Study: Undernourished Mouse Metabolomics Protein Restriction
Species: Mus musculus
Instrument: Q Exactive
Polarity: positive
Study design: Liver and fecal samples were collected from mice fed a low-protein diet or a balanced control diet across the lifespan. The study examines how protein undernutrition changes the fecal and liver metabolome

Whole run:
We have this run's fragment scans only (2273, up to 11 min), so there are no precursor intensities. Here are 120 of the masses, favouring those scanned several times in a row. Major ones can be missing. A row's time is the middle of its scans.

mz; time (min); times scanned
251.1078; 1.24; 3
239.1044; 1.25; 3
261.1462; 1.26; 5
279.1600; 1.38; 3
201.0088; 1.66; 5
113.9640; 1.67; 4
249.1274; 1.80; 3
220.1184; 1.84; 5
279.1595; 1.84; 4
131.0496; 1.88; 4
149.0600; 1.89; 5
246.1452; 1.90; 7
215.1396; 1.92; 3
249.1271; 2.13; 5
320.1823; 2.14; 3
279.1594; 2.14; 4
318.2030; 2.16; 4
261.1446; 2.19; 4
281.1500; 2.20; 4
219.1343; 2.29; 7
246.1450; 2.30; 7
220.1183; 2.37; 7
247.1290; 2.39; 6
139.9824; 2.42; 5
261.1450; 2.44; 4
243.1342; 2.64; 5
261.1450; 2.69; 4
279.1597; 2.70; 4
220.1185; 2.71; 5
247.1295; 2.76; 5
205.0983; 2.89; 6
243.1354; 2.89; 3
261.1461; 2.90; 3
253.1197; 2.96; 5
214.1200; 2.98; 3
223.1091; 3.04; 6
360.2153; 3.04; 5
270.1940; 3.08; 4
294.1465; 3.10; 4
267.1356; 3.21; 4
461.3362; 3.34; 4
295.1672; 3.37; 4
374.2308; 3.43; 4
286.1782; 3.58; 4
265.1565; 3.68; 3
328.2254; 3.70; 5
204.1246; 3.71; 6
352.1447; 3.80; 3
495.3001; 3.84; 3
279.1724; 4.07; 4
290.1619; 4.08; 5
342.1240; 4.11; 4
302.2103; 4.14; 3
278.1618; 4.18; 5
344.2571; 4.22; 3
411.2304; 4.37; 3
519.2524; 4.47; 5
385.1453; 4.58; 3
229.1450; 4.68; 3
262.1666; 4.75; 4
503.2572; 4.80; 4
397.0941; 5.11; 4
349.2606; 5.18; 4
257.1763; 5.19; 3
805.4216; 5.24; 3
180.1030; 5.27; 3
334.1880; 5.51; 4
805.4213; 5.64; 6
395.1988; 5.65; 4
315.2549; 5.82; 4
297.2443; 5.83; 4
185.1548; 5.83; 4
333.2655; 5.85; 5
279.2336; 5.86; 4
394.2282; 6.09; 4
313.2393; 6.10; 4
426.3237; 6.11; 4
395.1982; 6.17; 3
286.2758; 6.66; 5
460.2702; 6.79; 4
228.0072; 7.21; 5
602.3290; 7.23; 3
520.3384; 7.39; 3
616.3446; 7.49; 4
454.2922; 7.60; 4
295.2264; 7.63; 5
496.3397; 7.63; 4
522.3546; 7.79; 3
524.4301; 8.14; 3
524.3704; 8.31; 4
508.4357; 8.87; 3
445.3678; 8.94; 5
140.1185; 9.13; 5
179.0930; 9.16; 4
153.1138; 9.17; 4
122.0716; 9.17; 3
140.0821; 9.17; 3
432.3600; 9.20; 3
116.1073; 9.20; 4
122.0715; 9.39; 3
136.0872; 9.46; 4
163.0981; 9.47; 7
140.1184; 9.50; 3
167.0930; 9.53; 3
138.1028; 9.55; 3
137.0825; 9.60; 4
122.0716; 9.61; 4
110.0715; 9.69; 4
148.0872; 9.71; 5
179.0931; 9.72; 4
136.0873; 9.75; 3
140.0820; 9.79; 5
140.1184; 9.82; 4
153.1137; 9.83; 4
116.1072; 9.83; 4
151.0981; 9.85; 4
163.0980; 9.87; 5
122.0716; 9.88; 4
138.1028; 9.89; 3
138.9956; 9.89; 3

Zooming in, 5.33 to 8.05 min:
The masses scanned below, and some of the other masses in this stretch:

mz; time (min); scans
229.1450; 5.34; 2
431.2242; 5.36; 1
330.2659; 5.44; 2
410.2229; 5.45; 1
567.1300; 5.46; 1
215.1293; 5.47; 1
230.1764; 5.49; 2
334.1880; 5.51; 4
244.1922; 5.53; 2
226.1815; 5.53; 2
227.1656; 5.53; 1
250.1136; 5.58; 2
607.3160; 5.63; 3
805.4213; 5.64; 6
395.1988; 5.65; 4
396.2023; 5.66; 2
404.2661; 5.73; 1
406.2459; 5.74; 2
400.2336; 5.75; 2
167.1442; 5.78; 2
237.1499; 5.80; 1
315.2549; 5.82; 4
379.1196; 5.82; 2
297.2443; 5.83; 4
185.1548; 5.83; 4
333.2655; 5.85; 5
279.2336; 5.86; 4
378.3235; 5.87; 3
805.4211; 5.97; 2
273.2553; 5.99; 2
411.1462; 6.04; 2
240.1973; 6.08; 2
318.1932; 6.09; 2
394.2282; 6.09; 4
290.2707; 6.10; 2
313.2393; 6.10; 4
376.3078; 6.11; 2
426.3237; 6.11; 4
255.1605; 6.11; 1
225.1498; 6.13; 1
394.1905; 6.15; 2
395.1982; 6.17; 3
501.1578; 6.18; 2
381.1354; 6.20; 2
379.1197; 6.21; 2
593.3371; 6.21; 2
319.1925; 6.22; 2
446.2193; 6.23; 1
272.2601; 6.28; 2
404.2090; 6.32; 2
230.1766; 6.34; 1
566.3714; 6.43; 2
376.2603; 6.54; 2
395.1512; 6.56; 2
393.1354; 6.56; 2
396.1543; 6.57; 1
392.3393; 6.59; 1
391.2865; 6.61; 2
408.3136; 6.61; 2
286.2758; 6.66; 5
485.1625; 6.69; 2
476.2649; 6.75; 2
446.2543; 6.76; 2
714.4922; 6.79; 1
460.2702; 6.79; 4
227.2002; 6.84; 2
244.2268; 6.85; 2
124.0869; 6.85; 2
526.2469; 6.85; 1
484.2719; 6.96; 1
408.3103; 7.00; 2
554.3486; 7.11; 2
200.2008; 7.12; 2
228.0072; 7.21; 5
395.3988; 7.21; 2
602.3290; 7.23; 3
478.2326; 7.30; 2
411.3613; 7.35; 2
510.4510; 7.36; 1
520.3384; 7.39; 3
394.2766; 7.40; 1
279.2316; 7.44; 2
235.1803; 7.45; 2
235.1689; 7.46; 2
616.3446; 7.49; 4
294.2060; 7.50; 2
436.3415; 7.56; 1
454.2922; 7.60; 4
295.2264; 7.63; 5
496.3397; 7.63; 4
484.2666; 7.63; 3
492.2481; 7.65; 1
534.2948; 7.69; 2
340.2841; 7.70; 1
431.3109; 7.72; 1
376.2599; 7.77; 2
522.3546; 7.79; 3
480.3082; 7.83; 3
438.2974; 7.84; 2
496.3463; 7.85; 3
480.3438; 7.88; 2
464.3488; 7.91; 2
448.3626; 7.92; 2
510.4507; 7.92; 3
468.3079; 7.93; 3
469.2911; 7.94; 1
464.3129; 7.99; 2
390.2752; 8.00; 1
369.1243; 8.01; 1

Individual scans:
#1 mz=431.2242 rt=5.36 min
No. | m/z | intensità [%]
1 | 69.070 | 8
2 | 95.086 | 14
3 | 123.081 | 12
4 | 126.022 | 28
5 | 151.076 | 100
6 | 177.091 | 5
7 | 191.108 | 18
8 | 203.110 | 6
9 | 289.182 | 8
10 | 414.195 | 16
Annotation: Likely formula C20H31NO6S ([M+NH4]+, ion C20H35N2O6S+). This scan alone may not settle the call. (p = 0.89).
Ranked candidates for C20H31NO6S [M+NH4]+:
  Cc1c(O)cc2c(c1C)OC(C)(CCCC(C)C(=O)NCCS(=O)(=O)O)CC2 (in silico) 12%
  none of these 88%

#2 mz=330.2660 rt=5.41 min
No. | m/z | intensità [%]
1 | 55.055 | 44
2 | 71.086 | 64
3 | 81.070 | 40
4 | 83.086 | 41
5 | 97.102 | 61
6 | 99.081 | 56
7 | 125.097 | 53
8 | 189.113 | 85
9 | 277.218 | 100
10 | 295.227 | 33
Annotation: Likely formula C18H32O4 ([M+NH4]+, ion C18H36NO4+). This scan alone may not settle the call. (p = 0.90)

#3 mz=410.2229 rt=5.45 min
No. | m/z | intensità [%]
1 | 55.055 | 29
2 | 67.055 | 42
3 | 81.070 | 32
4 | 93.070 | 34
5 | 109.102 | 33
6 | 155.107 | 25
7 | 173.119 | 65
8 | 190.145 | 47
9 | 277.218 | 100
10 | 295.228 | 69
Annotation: The ion is C18H36NO7S+. (p = 0.90)

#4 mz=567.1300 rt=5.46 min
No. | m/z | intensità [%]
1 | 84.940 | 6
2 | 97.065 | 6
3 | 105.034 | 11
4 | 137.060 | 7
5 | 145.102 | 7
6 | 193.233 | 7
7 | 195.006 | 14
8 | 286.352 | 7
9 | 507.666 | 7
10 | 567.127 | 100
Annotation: Tentative composition C30H24NaO10+. This scan alone may not settle the call. (p = 0.75)

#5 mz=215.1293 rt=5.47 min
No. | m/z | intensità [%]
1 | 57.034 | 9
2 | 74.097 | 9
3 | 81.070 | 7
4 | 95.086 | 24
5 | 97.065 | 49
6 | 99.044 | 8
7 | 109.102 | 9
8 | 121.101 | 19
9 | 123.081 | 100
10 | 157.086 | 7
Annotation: Fragments: 123.081 C8H11O+, 97.065 C6H9O+, 95.086 C7H11+. Likely formula C11H18O4 ([M+H]+, ion C11H19O4+). (p = 0.72).
Ranked candidates for C11H18O4 [M+H]+:
  COC1OC2(C)CC3CCCCC31OO2 6%
  2-((1S)-1-Hydroxypentyl)-4-methoxy-2,3-dihydropyran-6-one, CCCCC(O)C1CC(OC)=CC(=O)O1 4%
  none of these 90%

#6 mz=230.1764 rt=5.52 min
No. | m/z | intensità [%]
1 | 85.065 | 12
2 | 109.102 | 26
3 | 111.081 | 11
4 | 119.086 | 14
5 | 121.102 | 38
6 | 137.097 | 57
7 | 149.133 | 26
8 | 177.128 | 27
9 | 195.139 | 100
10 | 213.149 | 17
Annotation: Likely formula C12H20O3 ([M+NH4]+, ion C12H24NO3+). (p = 0.90) Class: Lactones. This scan alone may not settle the call.

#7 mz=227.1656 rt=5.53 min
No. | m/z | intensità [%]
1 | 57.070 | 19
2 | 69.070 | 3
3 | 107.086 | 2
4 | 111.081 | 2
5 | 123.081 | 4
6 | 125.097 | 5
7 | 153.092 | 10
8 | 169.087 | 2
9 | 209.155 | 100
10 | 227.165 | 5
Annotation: The ion is C13H23O3+. This scan alone may not settle the call. (p = 0.98)

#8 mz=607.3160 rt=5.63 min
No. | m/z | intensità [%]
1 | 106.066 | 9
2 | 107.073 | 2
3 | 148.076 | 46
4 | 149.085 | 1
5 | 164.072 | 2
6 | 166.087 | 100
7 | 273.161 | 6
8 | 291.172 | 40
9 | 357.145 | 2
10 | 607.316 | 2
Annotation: Tentative composition C33H43N4O7+. (p = 0.87) Class: Tetrapyrroles and derivatives. This scan alone may not settle the call.

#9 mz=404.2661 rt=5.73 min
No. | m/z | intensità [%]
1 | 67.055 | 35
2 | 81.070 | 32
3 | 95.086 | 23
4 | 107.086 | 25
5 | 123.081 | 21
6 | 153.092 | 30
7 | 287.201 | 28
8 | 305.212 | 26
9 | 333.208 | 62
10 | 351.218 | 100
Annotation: Tentative composition C20H38NO7+. Another ion of the same compound would help confirm this. (p = 0.80)

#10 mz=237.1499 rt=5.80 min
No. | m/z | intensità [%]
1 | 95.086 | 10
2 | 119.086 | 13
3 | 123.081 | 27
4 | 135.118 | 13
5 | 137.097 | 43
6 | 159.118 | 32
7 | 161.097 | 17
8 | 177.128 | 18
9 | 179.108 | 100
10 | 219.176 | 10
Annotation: Likely formula C14H20O3 ([M+H]+, ion C14H21O3+). This scan alone may not settle the call. (p = 0.74).
Ranked candidates for C14H20O3 [M+H]+:
  CC(=O)C=C(C)C12OOC(C=C1C)CC2(C)C 43%
  CC(=O)C=C(C)C12OC1(C)C1OC1CC2(C)C 11%
  4-[5-(4-oxopentan-2-yl)furan-2-yl]pentan-2-one, CC(=O)CC(C)c1ccc(C(C)CC(C)=O)o1 9%
  none of these 37%

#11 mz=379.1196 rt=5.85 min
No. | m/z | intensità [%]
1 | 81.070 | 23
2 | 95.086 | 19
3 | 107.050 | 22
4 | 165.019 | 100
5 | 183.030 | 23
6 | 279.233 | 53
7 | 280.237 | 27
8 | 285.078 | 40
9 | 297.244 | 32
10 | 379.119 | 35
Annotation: Likely formula C22H18O6 ([M+H]+, ion C22H19O6+). This scan alone may not settle the call. (p = 0.91).
Ranked candidates for C22H18O6 [M+H]+:
  Phelligrin A, O=C1CC(c2ccc(O)cc2)Oc2cc(O)c(Cc3ccccc3O)c(O)c21 14%
  O=C1CC(c2ccc(O)cc2)Oc2c(Cc3ccc(O)cc3)c(O)cc(O)c21 4%
  O=C1CC(c2ccc(O)cc2)Oc2c(Cc3ccccc3O)c(O)cc(O)c21 (in silico) 4%
  none of these 78%

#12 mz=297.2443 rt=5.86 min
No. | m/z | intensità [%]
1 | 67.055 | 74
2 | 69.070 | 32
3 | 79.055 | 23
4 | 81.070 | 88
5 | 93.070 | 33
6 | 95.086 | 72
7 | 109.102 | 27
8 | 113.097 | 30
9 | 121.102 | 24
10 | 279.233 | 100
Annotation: The ion is C18H33O3+. This scan alone may not settle the call. (p = 0.97)

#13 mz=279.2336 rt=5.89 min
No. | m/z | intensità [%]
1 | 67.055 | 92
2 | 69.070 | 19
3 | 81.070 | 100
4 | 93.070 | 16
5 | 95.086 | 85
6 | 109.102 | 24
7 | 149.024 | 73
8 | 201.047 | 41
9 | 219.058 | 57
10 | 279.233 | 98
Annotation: The ion is C18H31O2+. (p = 0.94) Class: Fatty Acyls. This scan alone may not settle the call.

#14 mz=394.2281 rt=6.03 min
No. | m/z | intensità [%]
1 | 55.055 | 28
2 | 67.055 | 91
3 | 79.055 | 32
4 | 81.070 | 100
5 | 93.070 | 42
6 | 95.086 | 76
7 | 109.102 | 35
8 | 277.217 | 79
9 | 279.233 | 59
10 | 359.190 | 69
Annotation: Assigned product ions: 81.070 C6H9+, 67.055 C5H7+. Tentative composition C18H36NO6S+. (p = 0.53)

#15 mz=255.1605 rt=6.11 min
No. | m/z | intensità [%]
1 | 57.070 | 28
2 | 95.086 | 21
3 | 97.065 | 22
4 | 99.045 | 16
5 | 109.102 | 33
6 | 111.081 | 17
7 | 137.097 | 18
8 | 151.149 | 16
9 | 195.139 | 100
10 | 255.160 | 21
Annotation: Assigned ions: 195.139 C12H19O2+, 109.102 C8H13+. Likely formula C14H22O4 ([M+H]+, ion C14H23O4+). (p = 0.86)

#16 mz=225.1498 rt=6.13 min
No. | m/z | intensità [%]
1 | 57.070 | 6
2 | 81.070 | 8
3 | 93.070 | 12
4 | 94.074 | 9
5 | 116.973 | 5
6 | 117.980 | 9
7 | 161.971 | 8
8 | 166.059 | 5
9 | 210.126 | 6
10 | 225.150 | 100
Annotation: Tentative composition C13H21O3+. This scan alone may not settle the call. (p = 0.89)

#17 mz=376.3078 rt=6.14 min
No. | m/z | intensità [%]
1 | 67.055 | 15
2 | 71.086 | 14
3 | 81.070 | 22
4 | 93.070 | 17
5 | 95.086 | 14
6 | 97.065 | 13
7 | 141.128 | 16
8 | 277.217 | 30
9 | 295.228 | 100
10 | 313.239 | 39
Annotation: Assigned ions: 313.239 C18H33O4+, 295.228 C18H31O3+, 277.217 C18H29O2+, 81.070 C6H9+. Likely formula C20H38O5 ([M+NH4]+, ion C20H42NO5+). (p = 0.90) Class: Fatty Acyls.

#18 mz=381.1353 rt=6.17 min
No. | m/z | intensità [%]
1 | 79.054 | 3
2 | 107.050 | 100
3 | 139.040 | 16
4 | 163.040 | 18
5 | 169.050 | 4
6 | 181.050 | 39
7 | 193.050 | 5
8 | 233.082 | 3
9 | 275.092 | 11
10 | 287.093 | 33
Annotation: Likely formula C22H20O6 ([M+H]+, ion C22H21O6+). This scan alone may not settle the call. (p = 0.93).
Ranked candidates for C22H20O6 [M+H]+:
  O=C(CCc1ccc(O)cc1)c1c(O)cc(O)c(Cc2ccccc2O)c1O (in silico) 16%
  CC(=O)c1c(O)c(Cc2ccccc2O)c(O)c(Cc2ccccc2O)c1O 4%
  none of these 80%

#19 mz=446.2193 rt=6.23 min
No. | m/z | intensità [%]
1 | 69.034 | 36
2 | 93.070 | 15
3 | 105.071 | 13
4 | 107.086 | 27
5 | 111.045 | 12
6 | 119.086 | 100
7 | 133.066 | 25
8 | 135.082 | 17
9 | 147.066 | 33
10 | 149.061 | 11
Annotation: Ranked ion formulas (unconfirmed): C24H32NO7+ 0.21. Fragments with one fitting formula: 105.071 C8H9+.

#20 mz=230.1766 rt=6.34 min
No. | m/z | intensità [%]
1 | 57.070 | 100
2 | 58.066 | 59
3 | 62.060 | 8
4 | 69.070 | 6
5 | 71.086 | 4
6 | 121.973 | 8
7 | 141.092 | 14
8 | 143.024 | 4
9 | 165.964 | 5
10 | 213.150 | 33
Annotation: The ion is C12H24NO3+. This scan alone may not settle the call. (p = 0.93)

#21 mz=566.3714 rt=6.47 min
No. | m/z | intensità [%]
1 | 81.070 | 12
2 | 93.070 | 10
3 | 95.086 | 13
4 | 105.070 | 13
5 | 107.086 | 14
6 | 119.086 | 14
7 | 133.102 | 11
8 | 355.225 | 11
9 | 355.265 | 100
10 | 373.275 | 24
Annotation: Likely formula C31H48O8 ([M+NH4]+, ion C31H52NO8+). (p = 0.74) Class: Steroids and steroid derivatives.

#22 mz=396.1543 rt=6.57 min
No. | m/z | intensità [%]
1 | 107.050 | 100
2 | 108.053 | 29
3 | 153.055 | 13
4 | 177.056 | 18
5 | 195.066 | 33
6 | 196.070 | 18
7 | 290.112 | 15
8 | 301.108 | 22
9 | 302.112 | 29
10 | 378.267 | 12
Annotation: Tentative composition C23H23O6+. What was isolated is the M+1 isotope of that ion. (p = 0.69)

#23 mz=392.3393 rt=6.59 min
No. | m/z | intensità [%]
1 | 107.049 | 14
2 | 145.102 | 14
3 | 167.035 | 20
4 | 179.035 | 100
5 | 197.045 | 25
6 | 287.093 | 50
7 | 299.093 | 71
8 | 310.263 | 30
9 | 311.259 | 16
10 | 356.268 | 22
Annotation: Fragments with one fitting formula: 145.102 C11H13+.

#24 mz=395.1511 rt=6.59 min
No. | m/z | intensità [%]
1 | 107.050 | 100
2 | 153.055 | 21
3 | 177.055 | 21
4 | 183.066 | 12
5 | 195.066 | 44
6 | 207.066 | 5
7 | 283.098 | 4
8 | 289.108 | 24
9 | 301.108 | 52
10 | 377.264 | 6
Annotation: Peaks explained: 301.108 C17H17O5+, 195.066 C10H11O4+, 107.050 C7H7O+. Tentatively COc1cc(O)c(Cc2ccccc2O)c(O)c1C(=O)CCc1ccc(O)cc1 (C23H22O6, [M+H]+). (p = 0.60). Class: Diarylheptanoids.
Ranked candidates for C23H22O6 [M+H]+:
  COc1cc(O)c(Cc2ccccc2O)c(O)c1C(=O)CCc1ccc(O)cc1 60%
  none of these 40%

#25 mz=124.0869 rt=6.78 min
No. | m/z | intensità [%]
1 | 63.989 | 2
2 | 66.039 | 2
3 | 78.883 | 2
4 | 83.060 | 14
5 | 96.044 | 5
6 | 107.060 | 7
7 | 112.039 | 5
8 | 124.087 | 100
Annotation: The ion is C6H10N3+. This scan alone may not settle the call. (p = 0.98)

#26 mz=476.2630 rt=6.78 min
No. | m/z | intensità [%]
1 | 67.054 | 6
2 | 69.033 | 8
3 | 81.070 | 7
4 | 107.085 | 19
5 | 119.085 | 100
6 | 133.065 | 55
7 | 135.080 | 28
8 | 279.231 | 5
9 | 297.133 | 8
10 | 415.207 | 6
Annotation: Tentative composition C26H38NO7+. This scan alone may not settle the call. (p = 0.74)

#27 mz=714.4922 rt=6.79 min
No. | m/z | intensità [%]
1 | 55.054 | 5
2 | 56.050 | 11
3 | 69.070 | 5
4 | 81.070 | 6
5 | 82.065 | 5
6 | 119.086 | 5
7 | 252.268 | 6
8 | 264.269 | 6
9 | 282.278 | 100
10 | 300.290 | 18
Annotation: Ranked ion formulas (unconfirmed): C49H64NO3+ 0.09. Fragments with one fitting formula: 56.050 C3H6N+, 55.054 C4H7+.

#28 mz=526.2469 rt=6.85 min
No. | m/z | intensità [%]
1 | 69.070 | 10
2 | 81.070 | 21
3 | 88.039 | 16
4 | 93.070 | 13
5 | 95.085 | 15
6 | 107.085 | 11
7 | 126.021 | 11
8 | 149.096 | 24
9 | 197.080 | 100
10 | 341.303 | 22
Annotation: Assigned ions: 197.080 C10H13O4+, 149.096 C10H13O+. Tentative composition C26H40NO8S+. (p = 0.59).
Ranked candidates for C26H39NO8S [M+H]+:
  COc1c(O)c(C)c(CC=C(C)CCC=C(C)CCC=C(C)C(=O)NCCS(=O)(=O)O)c(O)c1OC (in silico) 20%
  none of these 80%

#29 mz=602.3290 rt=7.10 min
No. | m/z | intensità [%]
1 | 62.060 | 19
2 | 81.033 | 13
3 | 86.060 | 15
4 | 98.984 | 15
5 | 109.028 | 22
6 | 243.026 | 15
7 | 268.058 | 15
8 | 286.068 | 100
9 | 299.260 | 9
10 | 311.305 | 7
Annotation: Tentative composition C30H49N3NaO6S+. Another ion of the same compound would help confirm this. (p = 0.69)

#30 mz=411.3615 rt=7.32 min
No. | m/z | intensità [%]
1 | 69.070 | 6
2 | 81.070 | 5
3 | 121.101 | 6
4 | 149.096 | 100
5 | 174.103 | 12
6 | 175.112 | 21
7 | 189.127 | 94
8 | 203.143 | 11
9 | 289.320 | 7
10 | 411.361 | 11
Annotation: The ion is C29H47O+. (p = 0.99) Class: Prenol lipids.

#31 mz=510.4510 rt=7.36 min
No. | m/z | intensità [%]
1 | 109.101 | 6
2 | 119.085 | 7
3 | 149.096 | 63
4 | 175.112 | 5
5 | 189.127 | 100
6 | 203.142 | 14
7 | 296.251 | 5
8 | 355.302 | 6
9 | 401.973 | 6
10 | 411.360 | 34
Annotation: Ranked ion formulas (unconfirmed): C31H60NO4+ 0.33.

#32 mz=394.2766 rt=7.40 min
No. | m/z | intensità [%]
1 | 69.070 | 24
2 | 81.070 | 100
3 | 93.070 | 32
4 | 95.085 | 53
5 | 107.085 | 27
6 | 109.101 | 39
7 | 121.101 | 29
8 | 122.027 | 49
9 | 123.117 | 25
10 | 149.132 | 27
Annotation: Tentatively S-geranylgeranyl-cysteine, CC(C)=CCCC(C)=CCCC(C)=CCCC(C)=CCSCC(N)C(=O)O (C23H39NO2S, [M+H]+). (p = 0.51). Class: Prenol lipids. This scan alone may not settle the call.
Ranked candidates for C23H39NO2S [M+H]+:
  S-geranylgeranyl-cysteine, CC(C)=CCCC(C)=CCCC(C)=CCCC(C)=CCSCC(N)C(=O)O 51%
  CC(C)=CCCC(C)=CCC(C=C(C)CCC=C(C)C)SCC(N)C(=O)O 5%
  CC(C)=CCCC(C)=CCCC(C)=CCCC(C)=CCNC(CS)C(=O)O 5%
  CC(C)=CCCC(C)=CCCC(C)=CCCC(C)=CCOC(=O)C(N)CS 3%
  none of these 36%

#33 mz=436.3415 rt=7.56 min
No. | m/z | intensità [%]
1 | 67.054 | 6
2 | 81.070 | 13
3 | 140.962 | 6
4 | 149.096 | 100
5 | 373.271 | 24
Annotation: The ion is C26H46NO4+. This scan alone may not settle the call. (p = 0.90)

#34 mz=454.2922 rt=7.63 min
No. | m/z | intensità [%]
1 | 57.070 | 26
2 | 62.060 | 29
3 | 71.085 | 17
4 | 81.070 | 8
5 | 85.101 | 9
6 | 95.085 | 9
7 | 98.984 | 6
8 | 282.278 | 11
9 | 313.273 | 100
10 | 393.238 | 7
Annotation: C21H44NO7P, seen as [M+H]+: LPE 16:0. Compound class: lysophosphatidylethanolamine.

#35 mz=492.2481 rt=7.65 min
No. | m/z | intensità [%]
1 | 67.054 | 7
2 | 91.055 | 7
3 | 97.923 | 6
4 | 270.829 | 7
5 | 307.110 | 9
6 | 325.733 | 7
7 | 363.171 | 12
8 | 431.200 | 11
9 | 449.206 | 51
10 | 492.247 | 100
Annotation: Appears at about the same time as scan 34, and the two masses fit one molecule, C21H44NO7P, as [M+H]+ there and [M+K]+ here. So this ion is probably C21H44KNO7P+.

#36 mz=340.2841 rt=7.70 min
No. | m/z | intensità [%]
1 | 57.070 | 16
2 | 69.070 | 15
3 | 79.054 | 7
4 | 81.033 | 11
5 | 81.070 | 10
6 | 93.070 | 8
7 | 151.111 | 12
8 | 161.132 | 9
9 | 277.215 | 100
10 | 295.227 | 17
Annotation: Fragment formulas: 295.227 C18H31O3+, 277.215 C18H29O2+, 151.111 C10H15O+, 81.033 C5H5O+, 69.070 C5H9+, 57.070 C4H9+. Likely formula C20H34O3 ([M+NH4]+, ion C20H38NO3+). (p = 0.87)

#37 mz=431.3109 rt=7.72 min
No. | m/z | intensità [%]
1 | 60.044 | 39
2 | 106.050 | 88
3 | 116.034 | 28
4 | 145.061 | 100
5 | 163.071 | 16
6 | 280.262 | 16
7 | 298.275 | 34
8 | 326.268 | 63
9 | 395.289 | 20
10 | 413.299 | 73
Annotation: Tentative composition C22H43N2O6+. This scan alone may not settle the call. (p = 0.73)

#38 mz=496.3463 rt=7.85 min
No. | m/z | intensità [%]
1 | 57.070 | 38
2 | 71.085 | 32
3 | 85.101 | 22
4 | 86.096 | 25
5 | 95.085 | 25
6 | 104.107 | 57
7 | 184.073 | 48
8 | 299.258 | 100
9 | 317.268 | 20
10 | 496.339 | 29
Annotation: Tentative composition C24H51NO7P+. This scan alone may not settle the call. (p = 0.89)

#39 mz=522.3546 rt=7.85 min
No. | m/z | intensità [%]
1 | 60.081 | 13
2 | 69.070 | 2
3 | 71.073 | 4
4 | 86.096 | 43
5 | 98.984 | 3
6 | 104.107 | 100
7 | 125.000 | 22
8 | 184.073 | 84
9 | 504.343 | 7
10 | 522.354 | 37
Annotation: The ion is C26H53NO7P+. (p = 0.97) Class: Glycerophospholipids. This scan alone may not settle the call.

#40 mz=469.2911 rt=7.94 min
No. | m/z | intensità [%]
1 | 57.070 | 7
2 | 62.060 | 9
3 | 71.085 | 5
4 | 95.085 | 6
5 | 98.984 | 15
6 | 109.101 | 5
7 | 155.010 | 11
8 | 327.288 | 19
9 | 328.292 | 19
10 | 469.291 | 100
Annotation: Probably LPG O-16:1, C22H45O8P, as [M+H]+. This scan alone may not settle the call. (p = 0.83)

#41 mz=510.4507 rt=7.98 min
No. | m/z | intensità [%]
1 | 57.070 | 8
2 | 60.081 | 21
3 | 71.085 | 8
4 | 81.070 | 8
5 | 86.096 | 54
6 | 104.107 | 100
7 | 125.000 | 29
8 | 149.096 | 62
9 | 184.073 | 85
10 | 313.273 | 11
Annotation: Fragments with one fitting formula: 104.107 C5H14NO+, 86.096 C5H12N+, 71.085 C5H11+, 60.081 C3H10N+, 57.070 C4H9+. Commonly read as 104.107 (choline), though other structures fit.

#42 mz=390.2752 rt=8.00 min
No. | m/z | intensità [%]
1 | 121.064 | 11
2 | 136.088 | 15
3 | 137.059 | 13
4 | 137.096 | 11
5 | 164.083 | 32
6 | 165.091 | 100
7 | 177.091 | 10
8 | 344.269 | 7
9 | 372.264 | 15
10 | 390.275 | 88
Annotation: Tentative composition C24H37O4+. What was isolated is the M+1 isotope of that ion. (p = 0.76)

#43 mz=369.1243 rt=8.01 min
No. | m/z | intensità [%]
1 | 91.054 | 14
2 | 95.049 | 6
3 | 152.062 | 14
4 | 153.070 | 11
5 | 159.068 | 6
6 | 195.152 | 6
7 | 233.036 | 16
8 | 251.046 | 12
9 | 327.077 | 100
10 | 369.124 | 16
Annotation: [M+H]+ of C21H21O4P; a weak lead is diphenyl (4-propan-2-ylphenyl) phosphate, CC(C)c1ccc(OP(=O)(Oc2ccccc2)Oc2ccccc2)cc1 or something close to it. (p = 0.51) Class: Organic phosphoric acids and derivatives.

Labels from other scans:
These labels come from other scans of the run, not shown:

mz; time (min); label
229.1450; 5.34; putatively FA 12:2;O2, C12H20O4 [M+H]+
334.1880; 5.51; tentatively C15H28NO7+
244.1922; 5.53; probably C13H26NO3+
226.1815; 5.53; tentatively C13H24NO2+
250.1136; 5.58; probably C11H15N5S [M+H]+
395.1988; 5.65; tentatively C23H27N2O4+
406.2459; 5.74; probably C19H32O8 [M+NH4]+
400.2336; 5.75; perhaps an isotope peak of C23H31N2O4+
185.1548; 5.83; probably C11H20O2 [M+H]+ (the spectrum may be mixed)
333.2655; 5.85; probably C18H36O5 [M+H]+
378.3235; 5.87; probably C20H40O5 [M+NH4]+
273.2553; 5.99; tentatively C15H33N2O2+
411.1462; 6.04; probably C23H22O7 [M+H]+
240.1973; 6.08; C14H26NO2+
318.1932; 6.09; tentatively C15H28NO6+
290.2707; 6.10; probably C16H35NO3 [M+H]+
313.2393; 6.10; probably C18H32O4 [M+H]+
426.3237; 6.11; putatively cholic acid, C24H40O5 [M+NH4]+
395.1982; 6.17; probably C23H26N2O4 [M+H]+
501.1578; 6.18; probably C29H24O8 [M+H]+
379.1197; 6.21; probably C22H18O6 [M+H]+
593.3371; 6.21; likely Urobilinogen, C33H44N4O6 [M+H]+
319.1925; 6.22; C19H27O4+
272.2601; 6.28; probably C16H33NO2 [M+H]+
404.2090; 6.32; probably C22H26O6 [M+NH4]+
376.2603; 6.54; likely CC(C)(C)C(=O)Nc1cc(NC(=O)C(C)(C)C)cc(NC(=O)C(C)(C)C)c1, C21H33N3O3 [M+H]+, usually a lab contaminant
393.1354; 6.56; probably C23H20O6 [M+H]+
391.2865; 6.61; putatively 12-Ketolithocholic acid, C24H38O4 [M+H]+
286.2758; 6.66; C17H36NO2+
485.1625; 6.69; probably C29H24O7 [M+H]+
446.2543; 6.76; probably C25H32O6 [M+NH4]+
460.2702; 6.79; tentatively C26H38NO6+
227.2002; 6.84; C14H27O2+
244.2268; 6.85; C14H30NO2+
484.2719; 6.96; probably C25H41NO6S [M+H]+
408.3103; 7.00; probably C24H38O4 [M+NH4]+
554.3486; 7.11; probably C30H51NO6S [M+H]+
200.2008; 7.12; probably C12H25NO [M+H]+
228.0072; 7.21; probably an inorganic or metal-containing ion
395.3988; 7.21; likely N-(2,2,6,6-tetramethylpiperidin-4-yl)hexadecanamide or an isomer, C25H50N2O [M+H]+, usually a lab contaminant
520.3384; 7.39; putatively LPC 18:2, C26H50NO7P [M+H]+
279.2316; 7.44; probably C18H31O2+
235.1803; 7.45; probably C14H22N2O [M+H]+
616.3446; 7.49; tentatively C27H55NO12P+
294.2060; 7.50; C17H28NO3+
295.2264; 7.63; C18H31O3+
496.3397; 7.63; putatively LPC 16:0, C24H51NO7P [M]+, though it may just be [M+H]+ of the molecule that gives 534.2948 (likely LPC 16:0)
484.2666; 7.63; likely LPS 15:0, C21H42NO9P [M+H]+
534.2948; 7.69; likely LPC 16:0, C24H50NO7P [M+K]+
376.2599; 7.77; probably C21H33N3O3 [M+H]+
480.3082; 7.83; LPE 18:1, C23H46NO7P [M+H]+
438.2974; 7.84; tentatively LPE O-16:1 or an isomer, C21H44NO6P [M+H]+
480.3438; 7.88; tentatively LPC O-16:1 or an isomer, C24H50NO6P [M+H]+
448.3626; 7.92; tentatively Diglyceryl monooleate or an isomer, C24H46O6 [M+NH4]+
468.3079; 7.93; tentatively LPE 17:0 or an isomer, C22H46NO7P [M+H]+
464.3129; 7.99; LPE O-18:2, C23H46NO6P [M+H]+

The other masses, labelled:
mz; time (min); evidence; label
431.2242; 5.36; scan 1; probably C20H31NO6S [M+NH4]+
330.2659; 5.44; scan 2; probably C18H32O4 [M+NH4]+
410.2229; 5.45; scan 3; C18H36NO7S+
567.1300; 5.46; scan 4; tentatively C30H24NaO10+
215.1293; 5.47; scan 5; probably C11H18O4 [M+H]+
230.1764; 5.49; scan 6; probably C12H20O3 [M+NH4]+
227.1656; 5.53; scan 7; probably C13H23O3+
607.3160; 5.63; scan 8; tentatively C33H43N4O7+
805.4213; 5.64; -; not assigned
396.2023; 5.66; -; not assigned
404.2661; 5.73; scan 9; tentatively C20H38NO7+
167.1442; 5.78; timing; probably [M+H-H2O]+ of the molecule that gives 185.1548 (C11H20O2)
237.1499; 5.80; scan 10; probably C14H20O3 [M+H]+
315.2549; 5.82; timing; probably [M+H-H2O]+ of the molecule that gives 333.2655 (C18H36O5)
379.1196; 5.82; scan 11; probably C22H18O6 [M+H]+
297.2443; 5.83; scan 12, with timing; probably [M+H-2H2O]+ of the molecule that gives 333.2655 (C18H36O5)
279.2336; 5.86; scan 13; probably C18H31O2+
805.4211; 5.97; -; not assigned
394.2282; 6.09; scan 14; tentatively C18H36NO6S+
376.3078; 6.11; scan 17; probably C20H38O5 [M+NH4]+
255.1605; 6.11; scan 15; probably C14H22O4 [M+H]+
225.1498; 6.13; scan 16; tentatively C13H21O3+
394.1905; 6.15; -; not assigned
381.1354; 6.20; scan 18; probably C22H20O6 [M+H]+
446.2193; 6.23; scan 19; not assigned
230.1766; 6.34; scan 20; probably C12H24NO3+
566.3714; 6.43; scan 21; probably C31H48O8 [M+NH4]+
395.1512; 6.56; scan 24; tentatively COc1cc(O)c(Cc2ccccc2O)c(O)c1C(=O)CCc1ccc(O)cc1, C23H22O6 [M+H]+
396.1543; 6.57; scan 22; perhaps an isotope peak of C23H23O6+
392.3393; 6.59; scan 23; not assigned
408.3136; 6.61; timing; probably [M+NH4]+ of the molecule that gives 391.2865 (putatively 12-Ketolithocholic acid)
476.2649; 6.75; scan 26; tentatively C26H38NO7+
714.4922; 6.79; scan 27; not assigned
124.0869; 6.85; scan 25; probably C6H10N3+
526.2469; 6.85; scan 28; tentatively C26H40NO8S+
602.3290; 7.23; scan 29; tentatively C30H49N3NaO6S+
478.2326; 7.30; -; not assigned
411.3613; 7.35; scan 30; C29H47O+
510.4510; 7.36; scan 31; not assigned
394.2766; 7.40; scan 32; tentatively S-geranylgeranyl-cysteine, C23H39NO2S [M+H]+
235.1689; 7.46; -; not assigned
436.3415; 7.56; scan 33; probably C26H46NO4+
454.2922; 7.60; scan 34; putatively LPE 16:0, C21H44NO7P [M+H]+
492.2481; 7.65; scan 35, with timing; probably [M+K]+ of the molecule that gives 454.2922 (putatively LPE 16:0)
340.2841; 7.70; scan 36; probably C20H34O3 [M+NH4]+
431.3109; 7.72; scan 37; tentatively C22H43N2O6+
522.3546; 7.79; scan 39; probably C26H53NO7P+
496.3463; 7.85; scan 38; tentatively C24H51NO7P+
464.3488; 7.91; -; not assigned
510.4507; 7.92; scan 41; not assigned
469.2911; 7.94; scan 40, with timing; likely LPG O-16:1, C22H45O8P [M+H]+, though it may just be [M+K]+ of the molecule that gives 448.3626 (tentatively Diglyceryl monooleate or an isomer)
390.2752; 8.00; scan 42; perhaps an isotope peak of C24H37O4+
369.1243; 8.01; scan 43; tentatively diphenyl (4-propan-2-ylphenyl) phosphate or an isomer, C21H21O4P [M+H]+, usually a lab contaminant

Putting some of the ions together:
- At 5.83 min, 2 masses probably come from one molecule, C11H20O2: 185.1548 [M+H]+ and 167.1442 [M+H-H2O]+.
- At 5.85 min, 3 masses probably come from one molecule, C18H36O5: 333.2655 [M+H]+, 315.2549 [M+H-H2O]+ and 297.2443 [M+H-2H2O]+.
- At 6.61 min, 2 masses probably come from one molecule, putatively 12-Ketolithocholic acid (C24H38O4): 391.2865 [M+H]+ and 408.3136 [M+NH4]+.
- At 7.60 min, 2 masses probably come from one molecule, putatively LPE 16:0 (C21H44NO7P): 454.2922 [M+H]+ and 492.2481 [M+K]+.